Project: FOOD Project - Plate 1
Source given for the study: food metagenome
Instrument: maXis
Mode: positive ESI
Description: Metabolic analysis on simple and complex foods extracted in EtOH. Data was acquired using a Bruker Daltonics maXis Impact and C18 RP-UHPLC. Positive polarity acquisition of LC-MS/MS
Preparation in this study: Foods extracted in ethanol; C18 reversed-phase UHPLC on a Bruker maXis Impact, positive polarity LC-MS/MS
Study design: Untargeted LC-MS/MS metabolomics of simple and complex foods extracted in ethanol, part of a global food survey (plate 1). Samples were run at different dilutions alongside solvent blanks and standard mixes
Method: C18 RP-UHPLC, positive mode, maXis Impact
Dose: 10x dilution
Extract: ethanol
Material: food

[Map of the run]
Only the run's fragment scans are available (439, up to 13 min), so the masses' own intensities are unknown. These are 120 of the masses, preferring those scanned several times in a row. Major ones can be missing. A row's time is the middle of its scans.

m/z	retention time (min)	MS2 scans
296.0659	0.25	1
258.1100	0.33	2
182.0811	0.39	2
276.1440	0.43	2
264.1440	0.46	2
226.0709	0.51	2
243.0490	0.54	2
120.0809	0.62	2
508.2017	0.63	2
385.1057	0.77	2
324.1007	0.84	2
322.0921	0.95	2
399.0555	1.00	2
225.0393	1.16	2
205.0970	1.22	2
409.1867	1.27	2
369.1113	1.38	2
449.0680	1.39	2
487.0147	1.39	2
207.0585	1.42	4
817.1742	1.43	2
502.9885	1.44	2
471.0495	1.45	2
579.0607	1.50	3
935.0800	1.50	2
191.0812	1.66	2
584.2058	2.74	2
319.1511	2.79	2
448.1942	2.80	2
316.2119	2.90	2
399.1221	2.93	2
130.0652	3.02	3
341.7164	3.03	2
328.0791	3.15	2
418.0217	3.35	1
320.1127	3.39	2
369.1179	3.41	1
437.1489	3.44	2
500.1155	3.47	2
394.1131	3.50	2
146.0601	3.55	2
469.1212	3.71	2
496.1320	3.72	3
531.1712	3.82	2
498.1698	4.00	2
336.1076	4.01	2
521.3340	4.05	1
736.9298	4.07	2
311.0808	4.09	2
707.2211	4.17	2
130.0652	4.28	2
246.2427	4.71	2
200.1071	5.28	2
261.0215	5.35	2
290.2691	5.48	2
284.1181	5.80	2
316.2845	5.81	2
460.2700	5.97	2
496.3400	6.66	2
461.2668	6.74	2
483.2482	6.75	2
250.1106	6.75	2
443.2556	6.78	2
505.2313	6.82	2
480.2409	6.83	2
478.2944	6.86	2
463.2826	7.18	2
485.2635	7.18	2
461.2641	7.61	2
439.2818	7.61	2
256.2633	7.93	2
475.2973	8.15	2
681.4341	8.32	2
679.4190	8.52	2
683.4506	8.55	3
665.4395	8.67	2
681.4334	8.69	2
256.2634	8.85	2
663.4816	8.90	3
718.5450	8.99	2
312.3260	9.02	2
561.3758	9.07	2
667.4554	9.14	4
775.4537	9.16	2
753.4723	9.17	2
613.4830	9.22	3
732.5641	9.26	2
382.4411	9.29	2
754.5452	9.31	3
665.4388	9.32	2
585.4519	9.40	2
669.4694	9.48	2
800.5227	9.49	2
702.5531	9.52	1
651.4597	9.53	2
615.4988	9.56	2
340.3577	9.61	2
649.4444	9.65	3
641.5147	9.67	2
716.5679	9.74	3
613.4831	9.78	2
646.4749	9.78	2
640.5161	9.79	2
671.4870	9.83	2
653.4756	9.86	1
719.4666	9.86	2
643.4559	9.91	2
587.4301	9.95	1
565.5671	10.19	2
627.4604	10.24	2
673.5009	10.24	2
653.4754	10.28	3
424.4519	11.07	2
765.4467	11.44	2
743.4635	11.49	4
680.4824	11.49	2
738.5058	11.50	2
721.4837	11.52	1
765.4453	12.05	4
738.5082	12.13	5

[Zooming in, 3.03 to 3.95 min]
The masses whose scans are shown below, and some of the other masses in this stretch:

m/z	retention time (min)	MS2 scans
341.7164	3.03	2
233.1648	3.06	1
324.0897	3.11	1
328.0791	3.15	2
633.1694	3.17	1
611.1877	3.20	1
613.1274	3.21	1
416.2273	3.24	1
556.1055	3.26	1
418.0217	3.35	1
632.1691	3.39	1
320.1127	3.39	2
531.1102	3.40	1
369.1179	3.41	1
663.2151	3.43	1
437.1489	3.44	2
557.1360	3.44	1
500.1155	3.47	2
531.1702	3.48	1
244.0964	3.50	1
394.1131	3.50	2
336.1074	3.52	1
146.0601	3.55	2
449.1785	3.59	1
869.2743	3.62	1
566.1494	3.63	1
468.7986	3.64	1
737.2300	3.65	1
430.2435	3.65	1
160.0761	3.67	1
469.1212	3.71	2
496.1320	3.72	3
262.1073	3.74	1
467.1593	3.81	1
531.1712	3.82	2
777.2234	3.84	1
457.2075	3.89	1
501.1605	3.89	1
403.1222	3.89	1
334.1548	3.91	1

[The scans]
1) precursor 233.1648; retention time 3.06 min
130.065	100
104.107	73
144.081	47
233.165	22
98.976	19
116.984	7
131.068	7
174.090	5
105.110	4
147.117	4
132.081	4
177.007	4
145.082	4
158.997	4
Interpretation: Ion formula probably C14H21N2O+.
Peak formulas, by exact mass:
104.107 C5H14NO+
130.065 C9H8N+
144.081 C10H10N+
147.117 C11H15+
233.165 C14H21N2O+ precursor

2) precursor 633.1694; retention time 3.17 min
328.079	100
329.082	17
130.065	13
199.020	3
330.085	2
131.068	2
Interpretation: Fragments with one fitting formula: 130.065 C9H8N+. Candidate ion formulas, none certain: C30H30N2NaO12+ 0.10.

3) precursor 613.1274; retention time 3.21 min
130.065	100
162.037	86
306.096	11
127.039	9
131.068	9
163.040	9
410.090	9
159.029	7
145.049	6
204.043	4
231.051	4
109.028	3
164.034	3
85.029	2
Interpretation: Fragments with one fitting formula: 130.065 C9H8N+, 127.039 C6H7O3+.

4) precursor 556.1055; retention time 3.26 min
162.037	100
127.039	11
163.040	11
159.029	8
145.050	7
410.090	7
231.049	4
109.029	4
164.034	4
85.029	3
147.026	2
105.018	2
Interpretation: Fragments with one fitting formula: 159.029 C6H7O5+, 145.050 C6H9O4+, 127.039 C6H7O3+. Candidate ion formulas, none certain: C24H23NNaO13+ 0.30.

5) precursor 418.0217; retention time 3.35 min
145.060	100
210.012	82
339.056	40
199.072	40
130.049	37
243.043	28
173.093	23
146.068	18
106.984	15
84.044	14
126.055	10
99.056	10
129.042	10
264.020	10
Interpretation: Fragments with one fitting formula: 145.060 C5H9N2O3+, 130.049 C5H8NO3+, 126.055 C6H8NO2+, 99.056 C4H7N2O+, 84.044 C4H6NO+.

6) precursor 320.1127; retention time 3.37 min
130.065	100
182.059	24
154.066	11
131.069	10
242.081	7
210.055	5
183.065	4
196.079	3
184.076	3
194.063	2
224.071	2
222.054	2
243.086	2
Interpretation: Ion C16H18NO6+, likely [M+H]+ of C16H17NO6; structure open.
Peak formulas, by exact mass:
130.065 C9H8N+
154.066 C11H8N+
182.059 C12H8NO+
210.055 C13H8NO2+
242.081 C14H12NO3+

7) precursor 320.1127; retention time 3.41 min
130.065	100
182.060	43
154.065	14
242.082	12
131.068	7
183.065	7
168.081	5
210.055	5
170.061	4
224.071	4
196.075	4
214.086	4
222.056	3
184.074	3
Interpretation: Ion C16H18NO6+, likely [M+H]+ of C16H17NO6; structure open.
Peak formulas, by exact mass:
130.065 C9H8N+
154.065 C11H8N+
168.081 C12H10N+
170.061 C11H8NO+
182.060 C12H8NO+
210.055 C13H8NO2+
242.082 C14H12NO3+

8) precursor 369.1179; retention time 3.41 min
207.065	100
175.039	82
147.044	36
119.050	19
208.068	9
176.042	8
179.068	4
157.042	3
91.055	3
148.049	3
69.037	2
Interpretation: Composition C17H21O9+; not identified further. Likely class: Cinnamic acids and derivatives.
Peak formulas, by exact mass:
119.050 C8H7O+
147.044 C9H7O2+
175.039 C10H7O3+
207.065 C11H11O4+

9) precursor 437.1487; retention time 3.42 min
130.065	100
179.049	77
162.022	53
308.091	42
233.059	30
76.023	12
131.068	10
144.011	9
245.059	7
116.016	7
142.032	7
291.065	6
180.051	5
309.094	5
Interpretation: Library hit: O=C(O)CNC(=O)C(CS)NC(=O)CCC(NCc1c[nH]c2ccccc12)C(=O)O; C19H24N4O6S; [M+H]+.
Peak formulas, by exact mass:
116.016 C4H6NOS+
130.065 C9H8N+ indolylmethyl (quinolinium)
142.032 C6H8NOS+
144.011 C5H6NO2S+
162.022 C5H8NO3S+ (piece *C(CS)C(=O)NCC(=O)O)

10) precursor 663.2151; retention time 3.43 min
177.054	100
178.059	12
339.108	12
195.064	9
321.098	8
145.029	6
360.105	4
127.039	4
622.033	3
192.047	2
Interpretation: Tentatively COc1cc(C=CC(=O)OCC2OC(OC3(CO)OC(CO)C(O)C3O)C(O)C(O)C2OC2OC(CO)C(O)C(O)C2O)ccc1O or a related isomer (C28H40O19, [M+H-H2O]+).
Peak formulas, by exact mass:
145.029 C9H5O2+
177.054 C10H9O3+
195.064 C10H11O4+
321.098 C16H17O7+
339.108 C16H19O8+

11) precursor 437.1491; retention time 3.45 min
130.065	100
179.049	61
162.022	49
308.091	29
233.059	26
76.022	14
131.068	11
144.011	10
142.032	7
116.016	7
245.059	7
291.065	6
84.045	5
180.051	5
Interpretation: Level 2: C19H24N4O6S | [M+H]+ | O=C(O)CNC(=O)C(CS)NC(=O)CCC(NCc1c[nH]c2ccccc12)C(=O)O.
Peak formulas, by exact mass:
76.022 C2H6NS+
84.045 C4H6NO+
116.016 C4H6NOS+
130.065 C9H8N+ indolylmethyl (quinolinium)
142.032 C6H8NOS+
144.011 C5H6NO2S+
162.022 C5H8NO3S+ (piece *C(CS)C(=O)NCC(=O)O)

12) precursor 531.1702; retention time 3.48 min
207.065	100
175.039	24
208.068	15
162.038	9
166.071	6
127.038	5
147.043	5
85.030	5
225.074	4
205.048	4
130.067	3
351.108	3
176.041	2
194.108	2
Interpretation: Losses from the precursor: C12H20O10 to 207.065. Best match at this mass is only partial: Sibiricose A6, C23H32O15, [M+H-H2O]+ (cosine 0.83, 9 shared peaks).

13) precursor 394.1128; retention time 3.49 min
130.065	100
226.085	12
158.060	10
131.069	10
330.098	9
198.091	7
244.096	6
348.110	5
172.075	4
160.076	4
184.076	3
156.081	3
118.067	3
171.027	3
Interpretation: Ion C18H20NO9+, likely [M+H]+ of C18H19NO9; structure open.
Peak formulas, by exact mass:
130.065 C9H8N+
158.060 C10H8NO+
172.075 C11H10NO+
198.091 C13H12NO+
226.085 C14H12NO2+
244.096 C14H14NO3+
330.098 C17H16NO6+

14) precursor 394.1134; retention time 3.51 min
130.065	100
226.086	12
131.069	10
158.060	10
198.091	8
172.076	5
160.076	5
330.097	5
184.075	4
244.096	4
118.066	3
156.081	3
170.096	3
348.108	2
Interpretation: Ion C18H20NO9+, likely [M+H]+ of C18H19NO9; structure open.
Peak formulas, by exact mass:
130.065 C9H8N+
158.060 C10H8NO+
160.076 C10H10NO+
172.076 C11H10NO+
198.091 C13H12NO+
226.086 C14H12NO2+
330.097 C17H16NO6+

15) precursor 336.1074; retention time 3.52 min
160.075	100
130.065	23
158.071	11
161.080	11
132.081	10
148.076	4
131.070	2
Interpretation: Composition C16H18NO7+; not identified further.
Candidates for C16H17NO7 [M+H]+, with the chance of each:
COc1cccc2[nH]cc(CC3(O)C(=O)OC4C(O)COC43O)c12 (0.42)
COn1cc(CC2(O)C(=O)OC3C(O)COC32O)c2ccccc21 (0.10)
other (0.48)
Peak formulas, by exact mass:
130.065 C9H8N+
132.081 C9H10N+
148.076 C9H10NO+
160.075 C10H10NO+

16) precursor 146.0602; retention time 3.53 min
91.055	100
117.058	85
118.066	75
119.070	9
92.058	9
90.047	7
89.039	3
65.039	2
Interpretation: Composition C9H8NO+; not identified further.
Peak formulas, by exact mass:
91.055 C7H7+
117.058 C8H7N+•
118.066 C8H8N+

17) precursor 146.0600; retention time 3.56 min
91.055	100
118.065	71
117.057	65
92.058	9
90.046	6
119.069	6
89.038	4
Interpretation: Composition C9H8NO+; not identified further.
Peak formulas, by exact mass:
91.055 C7H7+
117.057 C8H7N+•
118.065 C8H8N+

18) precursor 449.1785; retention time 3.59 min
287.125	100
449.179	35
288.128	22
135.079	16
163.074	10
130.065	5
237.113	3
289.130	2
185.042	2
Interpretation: Ion C21H30NaO9+, likely [M+Na]+ of C21H30O9; structure open.
Peak formulas, by exact mass:
287.125 C15H20NaO4+
449.179 C21H30NaO9+ precursor

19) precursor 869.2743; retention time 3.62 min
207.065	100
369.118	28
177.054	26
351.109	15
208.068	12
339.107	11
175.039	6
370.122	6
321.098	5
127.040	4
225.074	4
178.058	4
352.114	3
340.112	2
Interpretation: Composition C39H49O22+; not identified further.
Peak formulas, by exact mass:
127.040 C6H7O3+
175.039 C10H7O3+
177.054 C10H9O3+
207.065 C11H11O4+
321.098 C16H17O7+
339.107 C16H19O8+
351.109 C17H19O8+
369.118 C17H21O9+

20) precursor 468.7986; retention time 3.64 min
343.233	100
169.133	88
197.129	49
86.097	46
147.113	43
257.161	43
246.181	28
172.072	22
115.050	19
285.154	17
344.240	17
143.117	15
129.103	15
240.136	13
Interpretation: Fragments with one fitting formula: 115.050 C4H7N2O2+, 86.097 C5H12N+.

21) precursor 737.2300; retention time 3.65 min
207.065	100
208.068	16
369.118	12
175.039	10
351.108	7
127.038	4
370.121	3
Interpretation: Ion C34H41O18+, likely [M+H-H2O]+ of C34H42O19; structure open. Likely class: Cinnamic acids and derivatives.
Candidates for C34H42O19 [M+H-H2O]+, with the chance of each:
1,2-Disinapoylgentiobiose, COc1cc(C=CC(=O)OC2OC(COC3OC(CO)C(O)C(O)C3O)C(O)C(O)C2OC(=O)C=Cc2cc(OC)c(O)c(OC)c2)cc(OC)c1O (0.06)
3',6-Disinapoylsucrose, COc1cc(C=CC(=O)OCC2OC(OC3(CO)OC(CO)C(O)C3OC(=O)C=Cc3cc(OC)c(O)c(OC)c3)C(O)C(O)C2O)cc(OC)c1O (0.06)
COc1cc(C=CC(=O)OCC2OC(CO)(OC3OC(CO)C(O)C(OC(=O)C=Cc4cc(OC)c(O)c(OC)c4)C3O)C(O)C2O)cc(OC)c1O (0.03)
other (0.85)
Peak formulas, by exact mass:
127.038 C6H7O3+
175.039 C10H7O3+
207.065 C11H11O4+
351.108 C17H19O8+
369.118 C17H21O9+

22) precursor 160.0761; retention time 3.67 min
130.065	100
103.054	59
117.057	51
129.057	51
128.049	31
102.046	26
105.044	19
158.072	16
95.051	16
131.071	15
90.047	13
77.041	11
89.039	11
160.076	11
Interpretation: Composition C10H10NO+; not identified further. Likely class: Indoles and derivatives.
Peak formulas, by exact mass:
89.039 C7H5+
90.047 C7H6+•
102.046 C8H6+•
103.054 C8H7+
117.057 C8H7N+•
128.049 C9H6N+
129.057 C9H7N+•
130.065 C9H8N+

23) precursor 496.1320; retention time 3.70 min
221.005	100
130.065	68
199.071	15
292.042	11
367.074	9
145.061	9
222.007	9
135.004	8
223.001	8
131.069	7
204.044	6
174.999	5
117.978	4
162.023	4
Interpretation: Fragments with one fitting formula: 145.061 C5H9N2O3+, 130.065 C9H8N+. Candidate ion formulas, none certain: C20H26N5O6S2+ 0.11.

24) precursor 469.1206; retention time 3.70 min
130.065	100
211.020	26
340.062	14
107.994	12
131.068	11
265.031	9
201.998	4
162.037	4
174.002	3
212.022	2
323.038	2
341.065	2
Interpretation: Fragments with one fitting formula: 130.065 C9H8N+.

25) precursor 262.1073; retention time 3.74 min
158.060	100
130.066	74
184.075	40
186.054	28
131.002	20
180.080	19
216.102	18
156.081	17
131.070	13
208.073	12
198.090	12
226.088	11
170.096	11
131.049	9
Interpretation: C14H16NO4+ fits the precursor's mass; [M+H]+ of C14H15NO4. Structure not assigned.
Peak formulas, by exact mass:
130.066 C9H8N+
131.049 C9H7O+
156.081 C11H10N+
158.060 C10H8NO+
170.096 C12H12N+
180.080 C13H10N+
184.075 C12H10NO+
186.054 C11H8NO2+
208.073 C11H12O4+•
216.102 C13H14NO2+

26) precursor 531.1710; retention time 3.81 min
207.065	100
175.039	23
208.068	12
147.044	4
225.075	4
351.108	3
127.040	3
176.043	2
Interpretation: Composition C23H31O14+; not identified further. Likely class: Cinnamic acids and derivatives.
Peak formulas, by exact mass:
147.044 C9H7O2+
175.039 C10H7O3+
207.065 C11H11O4+

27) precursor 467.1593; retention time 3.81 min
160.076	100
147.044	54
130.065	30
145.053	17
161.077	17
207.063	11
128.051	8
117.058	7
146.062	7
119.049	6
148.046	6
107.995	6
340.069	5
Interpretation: Likely gammaGluCys(4MeOI3M)Gly, COc1cccc2[nH]cc(CSCC(NC(=O)CCC(N)C(=O)O)C(=O)NCC(=O)O)c12 or a close isomer (C20H26N4O7S, [M+H]+). Likely class: Carboxylic acids and derivatives.
Peak formulas, by exact mass:
119.049 C8H7O+
130.065 C9H8N+
145.053 C9H7NO+•
147.044 C9H7O2+
160.076 C10H10NO+

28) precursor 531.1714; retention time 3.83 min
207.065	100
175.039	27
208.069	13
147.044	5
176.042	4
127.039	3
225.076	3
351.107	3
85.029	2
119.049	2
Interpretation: Composition C23H31O14+; not identified further. Likely class: Cinnamic acids and derivatives.
Peak formulas, by exact mass:
147.044 C9H7O2+
175.039 C10H7O3+
207.065 C11H11O4+

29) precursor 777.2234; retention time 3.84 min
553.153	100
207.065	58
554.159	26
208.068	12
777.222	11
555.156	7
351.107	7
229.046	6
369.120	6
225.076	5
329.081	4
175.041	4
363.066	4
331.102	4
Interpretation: Ion C34H42NaO19+, likely [M+Na]+ of C34H42O19; structure open. Likely class: Cinnamic acids and derivatives.
Candidates for C34H42O19 [M+Na]+, with the chance of each:
1,2-Disinapoylgentiobiose, COc1cc(C=CC(=O)OC2OC(COC3OC(CO)C(O)C(O)C3O)C(O)C(O)C2OC(=O)C=Cc2cc(OC)c(O)c(OC)c2)cc(OC)c1O (0.21)
Sibiricose A4, COc1cc(C=CC(=O)OC2C(CO)OC(OC3(CO)OC(CO)C(O)C3OC(=O)C=Cc3cc(OC)c(O)c(OC)c3)C(O)C2O)cc(OC)c1O (0.07)
COc1cc(C=CC(=O)OCC2OC(OCC3OC(OC(=O)C=Cc4cc(OC)c(O)c(OC)c4)C(O)C(O)C3O)C(O)C(O)C2O)cc(OC)c1O (0.06)
COc1cc(C=CC(=O)OC2OC(COC3OC(CO)C(O)C(O)C3O)C(OC(=O)C=Cc3cc(OC)c(O)c(OC)c3)C(O)C2O)cc(OC)c1O (0.04)
3',6-Disinapoylsucrose, COc1cc(C=CC(=O)OCC2OC(OC3(CO)OC(CO)C(O)C3OC(=O)C=Cc3cc(OC)c(O)c(OC)c3)C(O)C(O)C2O)cc(OC)c1O (0.04)
other (0.58)
Peak formulas, by exact mass:
207.065 C11H11O4+
225.076 C11H13O5+
329.081 C21H13O4+
369.120 C17H21O9+
777.222 C34H42NaO19+ precursor

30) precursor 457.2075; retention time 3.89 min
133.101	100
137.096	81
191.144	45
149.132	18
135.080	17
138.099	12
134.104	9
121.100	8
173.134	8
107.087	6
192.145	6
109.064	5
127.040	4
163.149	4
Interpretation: Composition C22H33O10+; not identified further. Likely class: Fatty Acyls.
Peak formulas, by exact mass:
109.064 C7H9O+
121.100 C9H13+
133.101 C10H13+
135.080 C9H11O+
137.096 C9H13O+
149.132 C11H17+
191.144 C13H19O+

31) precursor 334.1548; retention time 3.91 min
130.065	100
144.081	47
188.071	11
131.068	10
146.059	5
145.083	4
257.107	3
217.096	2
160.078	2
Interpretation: [M+H]+ of C20H19N3O2; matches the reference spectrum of O=C(O)C(Cc1c[nH]c2ccccc12)NCc1c[nH]c2ccccc12.
Peak formulas, by exact mass:
130.065 C9H8N+ indolylmethyl (quinolinium)
144.081 C10H10N+
188.071 C11H10NO2+ (piece *C(Cc1c[nH]c2ccccc12)C(=O)O)

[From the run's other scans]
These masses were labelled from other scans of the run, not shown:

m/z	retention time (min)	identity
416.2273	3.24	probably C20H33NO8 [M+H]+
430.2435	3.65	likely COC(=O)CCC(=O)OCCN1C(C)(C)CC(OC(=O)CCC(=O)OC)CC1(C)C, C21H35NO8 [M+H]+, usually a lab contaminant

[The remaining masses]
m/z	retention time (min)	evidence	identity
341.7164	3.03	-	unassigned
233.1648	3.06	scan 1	tentatively C14H21N2O+
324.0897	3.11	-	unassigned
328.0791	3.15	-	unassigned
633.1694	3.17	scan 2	unassigned
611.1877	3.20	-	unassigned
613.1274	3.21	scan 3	unassigned
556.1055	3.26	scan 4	unassigned
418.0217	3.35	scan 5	unassigned
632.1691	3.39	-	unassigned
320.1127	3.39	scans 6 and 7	probably C16H17NO6 [M+H]+
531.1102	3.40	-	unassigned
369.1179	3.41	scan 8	C17H21O9+
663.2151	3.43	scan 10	tentatively COc1cc(C=CC(=O)OCC2OC(OC3(CO)OC(CO)C(O)C3O)C(O)C(O)C2OC2OC(CO)C(O)C(O)C2O)ccc1O or an isomer, C28H40O19 [M+H-H2O]+
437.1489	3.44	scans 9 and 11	putatively O=C(O)CNC(=O)C(CS)NC(=O)CCC(NCc1c[nH]c2ccccc12)C(=O)O, C19H24N4O6S [M+H]+
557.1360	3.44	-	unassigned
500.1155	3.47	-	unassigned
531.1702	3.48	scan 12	unassigned
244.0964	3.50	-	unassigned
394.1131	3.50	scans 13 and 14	probably C18H19NO9 [M+H]+
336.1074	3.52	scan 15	C16H18NO7+
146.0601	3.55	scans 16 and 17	C9H8NO+
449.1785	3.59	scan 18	probably C21H30O9 [M+Na]+
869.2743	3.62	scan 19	C39H49O22+
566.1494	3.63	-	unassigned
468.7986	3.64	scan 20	unassigned
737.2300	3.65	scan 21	probably C34H42O19 [M+H-H2O]+
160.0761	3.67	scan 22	C10H10NO+
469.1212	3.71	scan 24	unassigned
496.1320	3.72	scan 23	unassigned
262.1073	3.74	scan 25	probably C14H15NO4 [M+H]+
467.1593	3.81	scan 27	likely gammaGluCys(4MeOI3M)Gly or an isomer, C20H26N4O7S [M+H]+
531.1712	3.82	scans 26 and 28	C23H31O14+
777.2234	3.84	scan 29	probably C34H42O19 [M+Na]+
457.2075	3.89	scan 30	C22H33O10+
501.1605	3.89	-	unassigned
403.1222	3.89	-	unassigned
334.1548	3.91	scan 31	putatively O=C(O)C(Cc1c[nH]c2ccccc12)NCc1c[nH]c2ccccc12, C20H19N3O2 [M+H]+